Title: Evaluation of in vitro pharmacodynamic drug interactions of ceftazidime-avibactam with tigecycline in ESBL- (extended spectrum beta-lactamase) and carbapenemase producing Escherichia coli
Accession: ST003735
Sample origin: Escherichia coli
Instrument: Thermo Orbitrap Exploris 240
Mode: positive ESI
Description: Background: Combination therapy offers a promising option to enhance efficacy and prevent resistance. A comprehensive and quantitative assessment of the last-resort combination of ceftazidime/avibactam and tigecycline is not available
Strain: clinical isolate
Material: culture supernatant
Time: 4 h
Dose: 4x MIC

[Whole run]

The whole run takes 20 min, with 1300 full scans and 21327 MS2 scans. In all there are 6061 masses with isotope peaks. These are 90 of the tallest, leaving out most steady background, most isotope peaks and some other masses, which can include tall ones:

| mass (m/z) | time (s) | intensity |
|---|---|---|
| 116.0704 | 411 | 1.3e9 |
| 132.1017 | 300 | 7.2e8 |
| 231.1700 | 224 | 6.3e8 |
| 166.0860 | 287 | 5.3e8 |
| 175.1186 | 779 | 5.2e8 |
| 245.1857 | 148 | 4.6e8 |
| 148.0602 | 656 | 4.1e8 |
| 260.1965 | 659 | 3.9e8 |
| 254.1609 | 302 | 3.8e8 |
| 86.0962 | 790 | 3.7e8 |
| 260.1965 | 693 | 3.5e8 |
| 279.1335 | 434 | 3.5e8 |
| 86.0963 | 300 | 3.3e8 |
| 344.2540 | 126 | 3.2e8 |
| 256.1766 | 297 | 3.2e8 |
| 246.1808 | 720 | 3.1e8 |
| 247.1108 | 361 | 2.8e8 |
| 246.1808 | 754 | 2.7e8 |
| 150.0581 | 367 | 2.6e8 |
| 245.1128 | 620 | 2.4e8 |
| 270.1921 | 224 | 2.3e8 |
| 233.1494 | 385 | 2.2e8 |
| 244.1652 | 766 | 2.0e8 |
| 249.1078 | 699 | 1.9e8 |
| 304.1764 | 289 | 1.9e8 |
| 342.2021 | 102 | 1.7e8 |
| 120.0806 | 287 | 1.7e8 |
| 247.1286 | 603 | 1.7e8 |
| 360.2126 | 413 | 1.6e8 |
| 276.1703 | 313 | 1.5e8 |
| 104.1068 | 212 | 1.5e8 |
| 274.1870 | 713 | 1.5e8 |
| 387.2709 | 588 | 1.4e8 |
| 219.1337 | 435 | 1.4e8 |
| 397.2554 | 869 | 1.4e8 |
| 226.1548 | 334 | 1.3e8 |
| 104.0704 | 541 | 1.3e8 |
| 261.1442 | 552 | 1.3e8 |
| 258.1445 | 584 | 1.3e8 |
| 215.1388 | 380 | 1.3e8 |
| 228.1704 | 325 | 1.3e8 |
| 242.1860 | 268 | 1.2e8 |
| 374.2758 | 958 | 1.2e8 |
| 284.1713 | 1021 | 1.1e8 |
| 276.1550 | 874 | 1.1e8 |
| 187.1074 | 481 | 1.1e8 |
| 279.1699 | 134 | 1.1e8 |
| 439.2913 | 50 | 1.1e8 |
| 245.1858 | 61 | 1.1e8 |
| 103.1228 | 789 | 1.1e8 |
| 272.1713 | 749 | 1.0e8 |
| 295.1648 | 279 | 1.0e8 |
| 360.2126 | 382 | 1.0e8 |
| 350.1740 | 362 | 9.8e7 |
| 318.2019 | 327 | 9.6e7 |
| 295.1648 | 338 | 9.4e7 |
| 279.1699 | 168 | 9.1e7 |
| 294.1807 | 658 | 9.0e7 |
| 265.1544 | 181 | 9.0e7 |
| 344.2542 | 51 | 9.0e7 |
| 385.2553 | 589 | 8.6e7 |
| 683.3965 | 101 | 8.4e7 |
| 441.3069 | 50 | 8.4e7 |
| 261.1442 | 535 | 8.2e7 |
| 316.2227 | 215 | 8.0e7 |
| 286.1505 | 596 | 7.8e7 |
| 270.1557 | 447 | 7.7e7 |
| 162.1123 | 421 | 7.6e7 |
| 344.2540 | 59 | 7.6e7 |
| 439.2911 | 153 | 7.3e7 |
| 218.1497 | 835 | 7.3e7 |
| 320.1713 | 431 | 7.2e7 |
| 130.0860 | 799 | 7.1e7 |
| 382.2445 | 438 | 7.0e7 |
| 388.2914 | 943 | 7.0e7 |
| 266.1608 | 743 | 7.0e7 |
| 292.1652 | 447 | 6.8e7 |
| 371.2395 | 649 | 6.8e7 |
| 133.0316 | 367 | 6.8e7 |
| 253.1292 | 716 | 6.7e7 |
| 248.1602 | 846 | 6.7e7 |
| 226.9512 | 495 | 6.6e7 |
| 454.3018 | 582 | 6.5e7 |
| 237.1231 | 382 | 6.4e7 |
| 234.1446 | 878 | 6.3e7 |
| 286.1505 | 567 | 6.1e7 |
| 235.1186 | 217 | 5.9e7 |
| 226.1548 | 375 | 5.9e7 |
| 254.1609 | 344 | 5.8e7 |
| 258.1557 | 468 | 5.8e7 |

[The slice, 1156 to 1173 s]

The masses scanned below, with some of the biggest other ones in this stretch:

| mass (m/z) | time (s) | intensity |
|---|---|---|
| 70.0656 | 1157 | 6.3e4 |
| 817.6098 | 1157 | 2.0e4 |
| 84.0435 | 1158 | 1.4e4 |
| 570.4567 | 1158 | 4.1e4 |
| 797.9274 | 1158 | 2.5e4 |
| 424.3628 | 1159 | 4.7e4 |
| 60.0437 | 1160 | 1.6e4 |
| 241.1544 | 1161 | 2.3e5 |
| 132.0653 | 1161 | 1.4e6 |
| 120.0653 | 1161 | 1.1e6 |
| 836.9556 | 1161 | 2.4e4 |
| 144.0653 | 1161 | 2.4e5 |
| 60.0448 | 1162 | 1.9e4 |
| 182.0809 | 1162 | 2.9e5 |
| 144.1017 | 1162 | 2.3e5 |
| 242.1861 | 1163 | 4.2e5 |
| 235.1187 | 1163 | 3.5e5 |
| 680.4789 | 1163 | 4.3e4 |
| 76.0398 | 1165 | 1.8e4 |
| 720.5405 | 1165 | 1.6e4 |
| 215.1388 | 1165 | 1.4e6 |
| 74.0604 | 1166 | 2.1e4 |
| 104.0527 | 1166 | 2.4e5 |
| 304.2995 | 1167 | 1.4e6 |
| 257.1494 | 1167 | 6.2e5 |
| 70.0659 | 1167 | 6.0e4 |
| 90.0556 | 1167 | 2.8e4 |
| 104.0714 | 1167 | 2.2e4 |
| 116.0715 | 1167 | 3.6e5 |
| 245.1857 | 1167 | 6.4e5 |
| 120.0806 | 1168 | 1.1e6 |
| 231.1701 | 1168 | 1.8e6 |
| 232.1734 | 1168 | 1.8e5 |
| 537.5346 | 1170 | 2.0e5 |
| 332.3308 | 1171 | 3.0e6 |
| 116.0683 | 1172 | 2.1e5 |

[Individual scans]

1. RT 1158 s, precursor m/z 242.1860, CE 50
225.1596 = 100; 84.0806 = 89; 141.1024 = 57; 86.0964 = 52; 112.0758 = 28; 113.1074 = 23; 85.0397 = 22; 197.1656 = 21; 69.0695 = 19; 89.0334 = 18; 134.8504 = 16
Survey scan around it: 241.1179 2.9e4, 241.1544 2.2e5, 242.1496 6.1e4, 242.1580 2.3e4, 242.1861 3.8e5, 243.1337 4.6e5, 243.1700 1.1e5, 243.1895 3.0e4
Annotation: Likely formula C12H23N3O2 ([M+H]+, ion C12H24N3O2+).
Possible structures for C12H23N3O2 [M+H]+ (probability):
  3-(4-aminobutyl)-6-(2-methylpropyl)piperazine-2,5-dione, CC(C)CC1NC(=O)C(CCCCN)NC1=O, p=0.34
  3-(4-aminobutyl)-6-[(2S)-butan-2-yl]piperazine-2,5-dione, CCC(C)C1NC(=O)C(CCCCN)NC1=O (in silico), p=0.12
  none of these, p=0.54
Annotated peaks:
  m/z 225.1596 C12H21N2O2+ (NH3 lost)
  m/z 197.1656 C11H21N2O+ (CH3NO lost)
  m/z 141.1024 C7H13N2O+
  m/z 113.1074 C6H13N2+
  m/z 112.0758 C6H10NO+
  m/z 86.0964 C5H12N+
  m/z 85.0397 C3H5N2O+
  m/z 84.0806 C5H10N+
  m/z 69.0695 C5H9+

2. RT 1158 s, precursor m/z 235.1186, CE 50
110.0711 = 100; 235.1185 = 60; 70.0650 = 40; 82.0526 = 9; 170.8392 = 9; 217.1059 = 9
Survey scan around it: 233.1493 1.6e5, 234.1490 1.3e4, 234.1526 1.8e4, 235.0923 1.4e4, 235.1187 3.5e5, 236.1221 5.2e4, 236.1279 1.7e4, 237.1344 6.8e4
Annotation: Ion formula C11H15N4O2+; adduct and structure open. Likely class: Carboxylic acids and derivatives.
Annotated peaks:
  m/z 235.1185 C11H15N4O2+ precursor
  m/z 110.0711 C5H8N3+
  m/z 70.0650 C4H8N+

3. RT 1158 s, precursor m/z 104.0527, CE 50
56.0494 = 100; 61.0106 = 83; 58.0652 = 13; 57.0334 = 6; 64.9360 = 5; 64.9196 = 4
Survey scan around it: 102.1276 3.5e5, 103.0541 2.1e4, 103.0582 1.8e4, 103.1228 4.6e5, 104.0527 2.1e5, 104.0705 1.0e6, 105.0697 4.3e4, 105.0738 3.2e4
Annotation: Ion formula C4H10NS+; adduct and structure open. May be an in-source fragment.
Annotated peaks:
  m/z 61.0106 C2H5S+ (C2H5N lost)
  m/z 58.0652 C3H8N+ (CH2S lost)
  m/z 56.0494 C3H6N+ (CH4S lost)

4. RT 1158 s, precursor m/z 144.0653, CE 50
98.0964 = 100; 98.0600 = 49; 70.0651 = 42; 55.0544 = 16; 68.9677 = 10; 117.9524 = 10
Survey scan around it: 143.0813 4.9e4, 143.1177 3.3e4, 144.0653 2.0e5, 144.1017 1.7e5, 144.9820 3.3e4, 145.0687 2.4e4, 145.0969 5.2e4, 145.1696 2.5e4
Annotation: Likely formula C6H9NO3 ([M+H]+, ion C6H10NO3+).

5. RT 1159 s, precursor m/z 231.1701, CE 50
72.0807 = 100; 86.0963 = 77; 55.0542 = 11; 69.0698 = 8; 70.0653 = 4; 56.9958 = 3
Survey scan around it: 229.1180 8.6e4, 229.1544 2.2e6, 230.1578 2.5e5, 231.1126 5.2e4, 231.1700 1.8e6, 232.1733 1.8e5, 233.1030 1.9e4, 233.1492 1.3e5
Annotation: [M+H]+ of C11H22N2O3; a weak lead is ValylIsoleucine, CCC(C)C(NC(=O)C(N)C(C)C)C(=O)O or something close to it.
Annotated peaks:
  m/z 86.0963 C5H12N+
  m/z 72.0807 C4H10N+
  m/z 69.0698 C5H9+
  m/z 55.0542 C4H7+

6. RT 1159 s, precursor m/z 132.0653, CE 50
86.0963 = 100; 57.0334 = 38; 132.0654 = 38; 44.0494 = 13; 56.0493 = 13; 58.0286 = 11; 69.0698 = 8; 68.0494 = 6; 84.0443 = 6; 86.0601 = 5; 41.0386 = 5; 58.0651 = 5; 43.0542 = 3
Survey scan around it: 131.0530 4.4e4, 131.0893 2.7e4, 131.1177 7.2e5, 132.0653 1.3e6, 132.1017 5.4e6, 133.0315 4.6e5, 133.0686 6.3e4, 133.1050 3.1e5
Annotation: Ion formula C5H10NO3+; adduct and structure open. The spectrum may be mixed.

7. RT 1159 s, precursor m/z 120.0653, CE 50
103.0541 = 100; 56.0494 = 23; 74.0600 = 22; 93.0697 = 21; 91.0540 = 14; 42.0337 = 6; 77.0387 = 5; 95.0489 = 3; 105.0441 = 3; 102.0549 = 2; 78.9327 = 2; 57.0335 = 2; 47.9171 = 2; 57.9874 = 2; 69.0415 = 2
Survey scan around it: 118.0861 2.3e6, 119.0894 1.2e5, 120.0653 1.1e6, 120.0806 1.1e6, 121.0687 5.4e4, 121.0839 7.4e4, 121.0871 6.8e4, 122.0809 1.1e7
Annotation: Ion formula C4H10NO3+; adduct and structure open. The spectrum may be mixed.

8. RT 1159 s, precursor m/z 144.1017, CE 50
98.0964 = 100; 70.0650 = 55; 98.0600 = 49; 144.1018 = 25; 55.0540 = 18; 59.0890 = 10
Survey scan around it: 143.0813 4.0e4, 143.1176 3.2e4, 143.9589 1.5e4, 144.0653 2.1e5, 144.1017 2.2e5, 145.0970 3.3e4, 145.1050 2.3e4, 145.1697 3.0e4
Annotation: Ion formula C7H14NO2+; adduct and structure open. Likely class: Carboxylic acids and derivatives.
Annotated peaks:
  m/z 144.1018 C7H14NO2+ precursor
  m/z 98.0964 C6H12N+ (CH2O2 lost)
  m/z 98.0600 C5H8NO+ (C2H6O lost)
  m/z 70.0650 C4H8N+ (C3H6O2 lost)
  m/z 55.0540 C4H7+ (C3H7NO2 lost)

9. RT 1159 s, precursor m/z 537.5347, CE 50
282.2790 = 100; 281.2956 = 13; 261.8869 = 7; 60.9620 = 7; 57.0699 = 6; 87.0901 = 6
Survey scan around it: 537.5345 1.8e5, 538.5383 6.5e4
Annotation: Ion formula C34H69N2O2+; adduct and structure open.
Annotated peaks:
  m/z 282.2790 C18H36NO+
  m/z 281.2956 C18H37N2+
  m/z 57.0699 C4H9+

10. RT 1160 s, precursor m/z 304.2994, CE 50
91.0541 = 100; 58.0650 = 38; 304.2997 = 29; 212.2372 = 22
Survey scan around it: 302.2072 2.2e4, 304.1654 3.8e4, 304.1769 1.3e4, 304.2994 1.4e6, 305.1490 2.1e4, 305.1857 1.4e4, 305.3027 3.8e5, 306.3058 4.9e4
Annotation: Benzododecinium, CCCCCCCCCCCC[N+](C)(C)Cc1ccccc1 or a close isomer (C21H38N, [M]+).
Annotated peaks:
  m/z 304.2997 C21H38N+ precursor
  m/z 212.2372 C14H30N+ (C7H8 lost)
  m/z 91.0541 C7H7+
  m/z 58.0650 C3H8N+

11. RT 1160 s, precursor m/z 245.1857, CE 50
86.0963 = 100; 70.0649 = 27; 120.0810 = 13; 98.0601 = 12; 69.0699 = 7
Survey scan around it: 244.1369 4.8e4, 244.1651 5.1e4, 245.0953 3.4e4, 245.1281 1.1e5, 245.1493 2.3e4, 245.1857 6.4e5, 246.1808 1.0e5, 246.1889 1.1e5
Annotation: Likely formula C12H24N2O3 ([M+H]+, ion C12H25N2O3+).
Annotated peaks:
  m/z 120.0810 C8H10N+
  m/z 98.0601 C5H8NO+
  m/z 86.0963 C5H12N+
  m/z 70.0649 C4H8N+
  m/z 69.0699 C5H9+

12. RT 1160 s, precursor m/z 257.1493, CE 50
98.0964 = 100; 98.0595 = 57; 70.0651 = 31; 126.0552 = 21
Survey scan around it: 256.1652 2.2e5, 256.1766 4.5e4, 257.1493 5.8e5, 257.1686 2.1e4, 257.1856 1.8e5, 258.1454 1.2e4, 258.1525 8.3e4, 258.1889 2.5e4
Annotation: Likely formula C12H20N2O4 ([M+H]+, ion C12H21N2O4+).
Annotated peaks:
  m/z 126.0552 C6H8NO2+
  m/z 98.0964 C6H12N+
  m/z 98.0595 C5H8NO+
  m/z 70.0651 C4H8N+

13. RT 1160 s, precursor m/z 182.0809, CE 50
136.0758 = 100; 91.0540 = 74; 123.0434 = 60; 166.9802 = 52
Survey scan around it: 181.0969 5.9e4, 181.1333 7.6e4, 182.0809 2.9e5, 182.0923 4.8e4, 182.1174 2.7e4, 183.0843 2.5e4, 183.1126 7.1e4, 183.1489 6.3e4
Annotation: Likely formula C9H11NO3 ([M+H]+, ion C9H12NO3+).
Possible structures for C9H11NO3 [M+H]+ (probability):
  3-Hydroxyphenylalanine, NC(Cc1cccc(O)c1)C(=O)O, p=0.37
  Tyrosine, NC(Cc1ccc(O)cc1)C(=O)O, p=0.12
  none of these, p=0.51
Annotated peaks:
  m/z 136.0758 C8H10NO+ (CH2O2 lost)
  m/z 123.0434 C7H7O2+ (C2H5NO lost)
  m/z 91.0540 C7H7+ (C2H5NO3 lost)

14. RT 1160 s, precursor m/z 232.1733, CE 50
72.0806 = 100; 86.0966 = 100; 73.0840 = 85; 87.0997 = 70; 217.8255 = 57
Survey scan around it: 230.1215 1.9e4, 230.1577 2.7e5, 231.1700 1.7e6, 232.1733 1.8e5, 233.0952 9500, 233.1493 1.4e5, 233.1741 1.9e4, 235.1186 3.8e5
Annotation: Ion formula C11H23N2O3+; adduct and structure open. What was isolated is the M+1 isotope of that ion.

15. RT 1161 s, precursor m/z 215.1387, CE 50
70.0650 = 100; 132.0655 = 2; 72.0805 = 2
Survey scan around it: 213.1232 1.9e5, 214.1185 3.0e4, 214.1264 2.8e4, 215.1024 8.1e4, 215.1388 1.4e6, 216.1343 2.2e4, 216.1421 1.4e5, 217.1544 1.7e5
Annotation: [M+H]+ of C10H18N2O3; probably H-Pro-Val-OH, CC(C)C(NC(=O)C1CCCN1)C(=O)O or a near isomer.
Annotated peaks:
  m/z 70.0650 C4H8N+

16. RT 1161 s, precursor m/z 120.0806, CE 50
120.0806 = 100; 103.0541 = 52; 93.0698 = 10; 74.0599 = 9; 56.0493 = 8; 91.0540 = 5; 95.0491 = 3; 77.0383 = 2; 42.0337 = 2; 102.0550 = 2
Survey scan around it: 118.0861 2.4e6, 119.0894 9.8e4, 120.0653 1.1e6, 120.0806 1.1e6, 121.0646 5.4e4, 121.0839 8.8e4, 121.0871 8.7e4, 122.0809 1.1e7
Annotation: Ion formula C8H10N+; adduct and structure open. May be an in-source fragment.
Annotated peaks:
  m/z 120.0806 C8H10N+ precursor
  m/z 103.0541 C8H7+ (NH3 lost)
  m/z 93.0698 C7H9+ (HCN lost)
  m/z 91.0540 C7H7+ (CH3N lost)
  m/z 77.0383 C6H5+ (C2H5N lost)
  m/z 56.0493 C3H6N+ (C5H4 lost)

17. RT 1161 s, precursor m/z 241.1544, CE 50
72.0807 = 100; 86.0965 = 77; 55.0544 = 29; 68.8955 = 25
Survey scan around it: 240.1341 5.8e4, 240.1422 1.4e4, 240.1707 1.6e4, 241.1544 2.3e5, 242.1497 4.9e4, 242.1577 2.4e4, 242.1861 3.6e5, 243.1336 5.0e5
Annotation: Ion formula C12H21N2O3+; adduct and structure open.
Annotated peaks:
  m/z 86.0965 C5H12N+
  m/z 72.0807 C4H10N+
  m/z 55.0544 C4H7+

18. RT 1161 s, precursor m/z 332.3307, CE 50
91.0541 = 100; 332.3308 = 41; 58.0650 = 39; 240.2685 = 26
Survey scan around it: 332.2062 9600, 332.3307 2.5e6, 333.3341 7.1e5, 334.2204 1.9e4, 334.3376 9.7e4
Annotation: Benzyl-dimethyl-tetradecylammonium, CCCCCCCCCCCCCC[N+](C)(C)Cc1ccccc1 or a close isomer (C23H42N, [M]+).
Annotated peaks:
  m/z 332.3308 C23H42N+ precursor
  m/z 240.2685 C16H34N+ (C7H8 lost)
  m/z 91.0541 C7H7+
  m/z 58.0650 C3H8N+

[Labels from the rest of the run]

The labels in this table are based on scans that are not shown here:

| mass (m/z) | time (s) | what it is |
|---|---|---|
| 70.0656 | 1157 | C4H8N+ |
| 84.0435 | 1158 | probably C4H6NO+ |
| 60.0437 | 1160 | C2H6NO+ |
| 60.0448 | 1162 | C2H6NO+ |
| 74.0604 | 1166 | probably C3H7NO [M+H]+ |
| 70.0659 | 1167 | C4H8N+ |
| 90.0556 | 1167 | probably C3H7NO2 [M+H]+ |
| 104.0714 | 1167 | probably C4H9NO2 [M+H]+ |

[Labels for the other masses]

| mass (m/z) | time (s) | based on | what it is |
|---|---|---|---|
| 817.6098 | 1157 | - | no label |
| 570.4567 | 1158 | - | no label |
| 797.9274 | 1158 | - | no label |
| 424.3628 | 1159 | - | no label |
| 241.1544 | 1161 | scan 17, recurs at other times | C12H21N2O3+ (perhaps background, or a peak's tail) |
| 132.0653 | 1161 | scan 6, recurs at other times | probably C5H10NO3+ (the spectrum may be mixed) (perhaps background, or a peak's tail) |
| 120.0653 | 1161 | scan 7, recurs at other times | probably C4H10NO3+ (the spectrum may be mixed) (perhaps background, or a peak's tail) |
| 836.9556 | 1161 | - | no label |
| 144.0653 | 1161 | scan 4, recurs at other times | probably C6H9NO3 [M+H]+ (perhaps background, or a peak's tail) |
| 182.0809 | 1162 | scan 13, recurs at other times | probably C9H11NO3 [M+H]+ (perhaps background, or a peak's tail) |
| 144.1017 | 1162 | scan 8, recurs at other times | C7H14NO2+ (perhaps background, or a peak's tail) |
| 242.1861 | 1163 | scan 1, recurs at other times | probably C12H23N3O2 [M+H]+ (perhaps background, or a peak's tail) |
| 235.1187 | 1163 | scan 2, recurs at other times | C11H15N4O2+ (perhaps background, or a peak's tail) |
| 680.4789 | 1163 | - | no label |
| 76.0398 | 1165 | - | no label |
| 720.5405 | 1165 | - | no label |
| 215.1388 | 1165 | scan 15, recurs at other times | likely H-Pro-Val-OH or an isomer, C10H18N2O3 [M+H]+ (perhaps background, or a peak's tail) |
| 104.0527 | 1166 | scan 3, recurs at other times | C4H10NS+ (perhaps background, or a peak's tail) |
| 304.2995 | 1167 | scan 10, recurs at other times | Benzododecinium or an isomer, C21H38N [M]+, usually a lab contaminant (perhaps background, or a peak's tail) |
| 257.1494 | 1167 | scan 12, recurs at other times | probably C12H20N2O4 [M+H]+ (perhaps background, or a peak's tail) |
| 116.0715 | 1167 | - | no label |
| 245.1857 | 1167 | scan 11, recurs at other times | probably C12H24N2O3 [M+H]+ (perhaps background, or a peak's tail) |
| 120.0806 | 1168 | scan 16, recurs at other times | C8H10N+ (perhaps background, or a peak's tail) |
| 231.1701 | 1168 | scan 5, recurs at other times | tentatively ValylIsoleucine or an isomer, C11H22N2O3 [M+H]+ (perhaps background, or a peak's tail) |
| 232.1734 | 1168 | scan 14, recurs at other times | perhaps an isotope peak of C11H23N2O3+ (perhaps background, or a peak's tail) |
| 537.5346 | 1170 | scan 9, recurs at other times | C34H69N2O2+ (perhaps background, or a peak's tail) |
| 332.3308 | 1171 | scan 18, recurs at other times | Benzyl-dimethyl-tetradecylammonium or an isomer, C23H42N [M]+, usually a lab contaminant (perhaps background, or a peak's tail) |
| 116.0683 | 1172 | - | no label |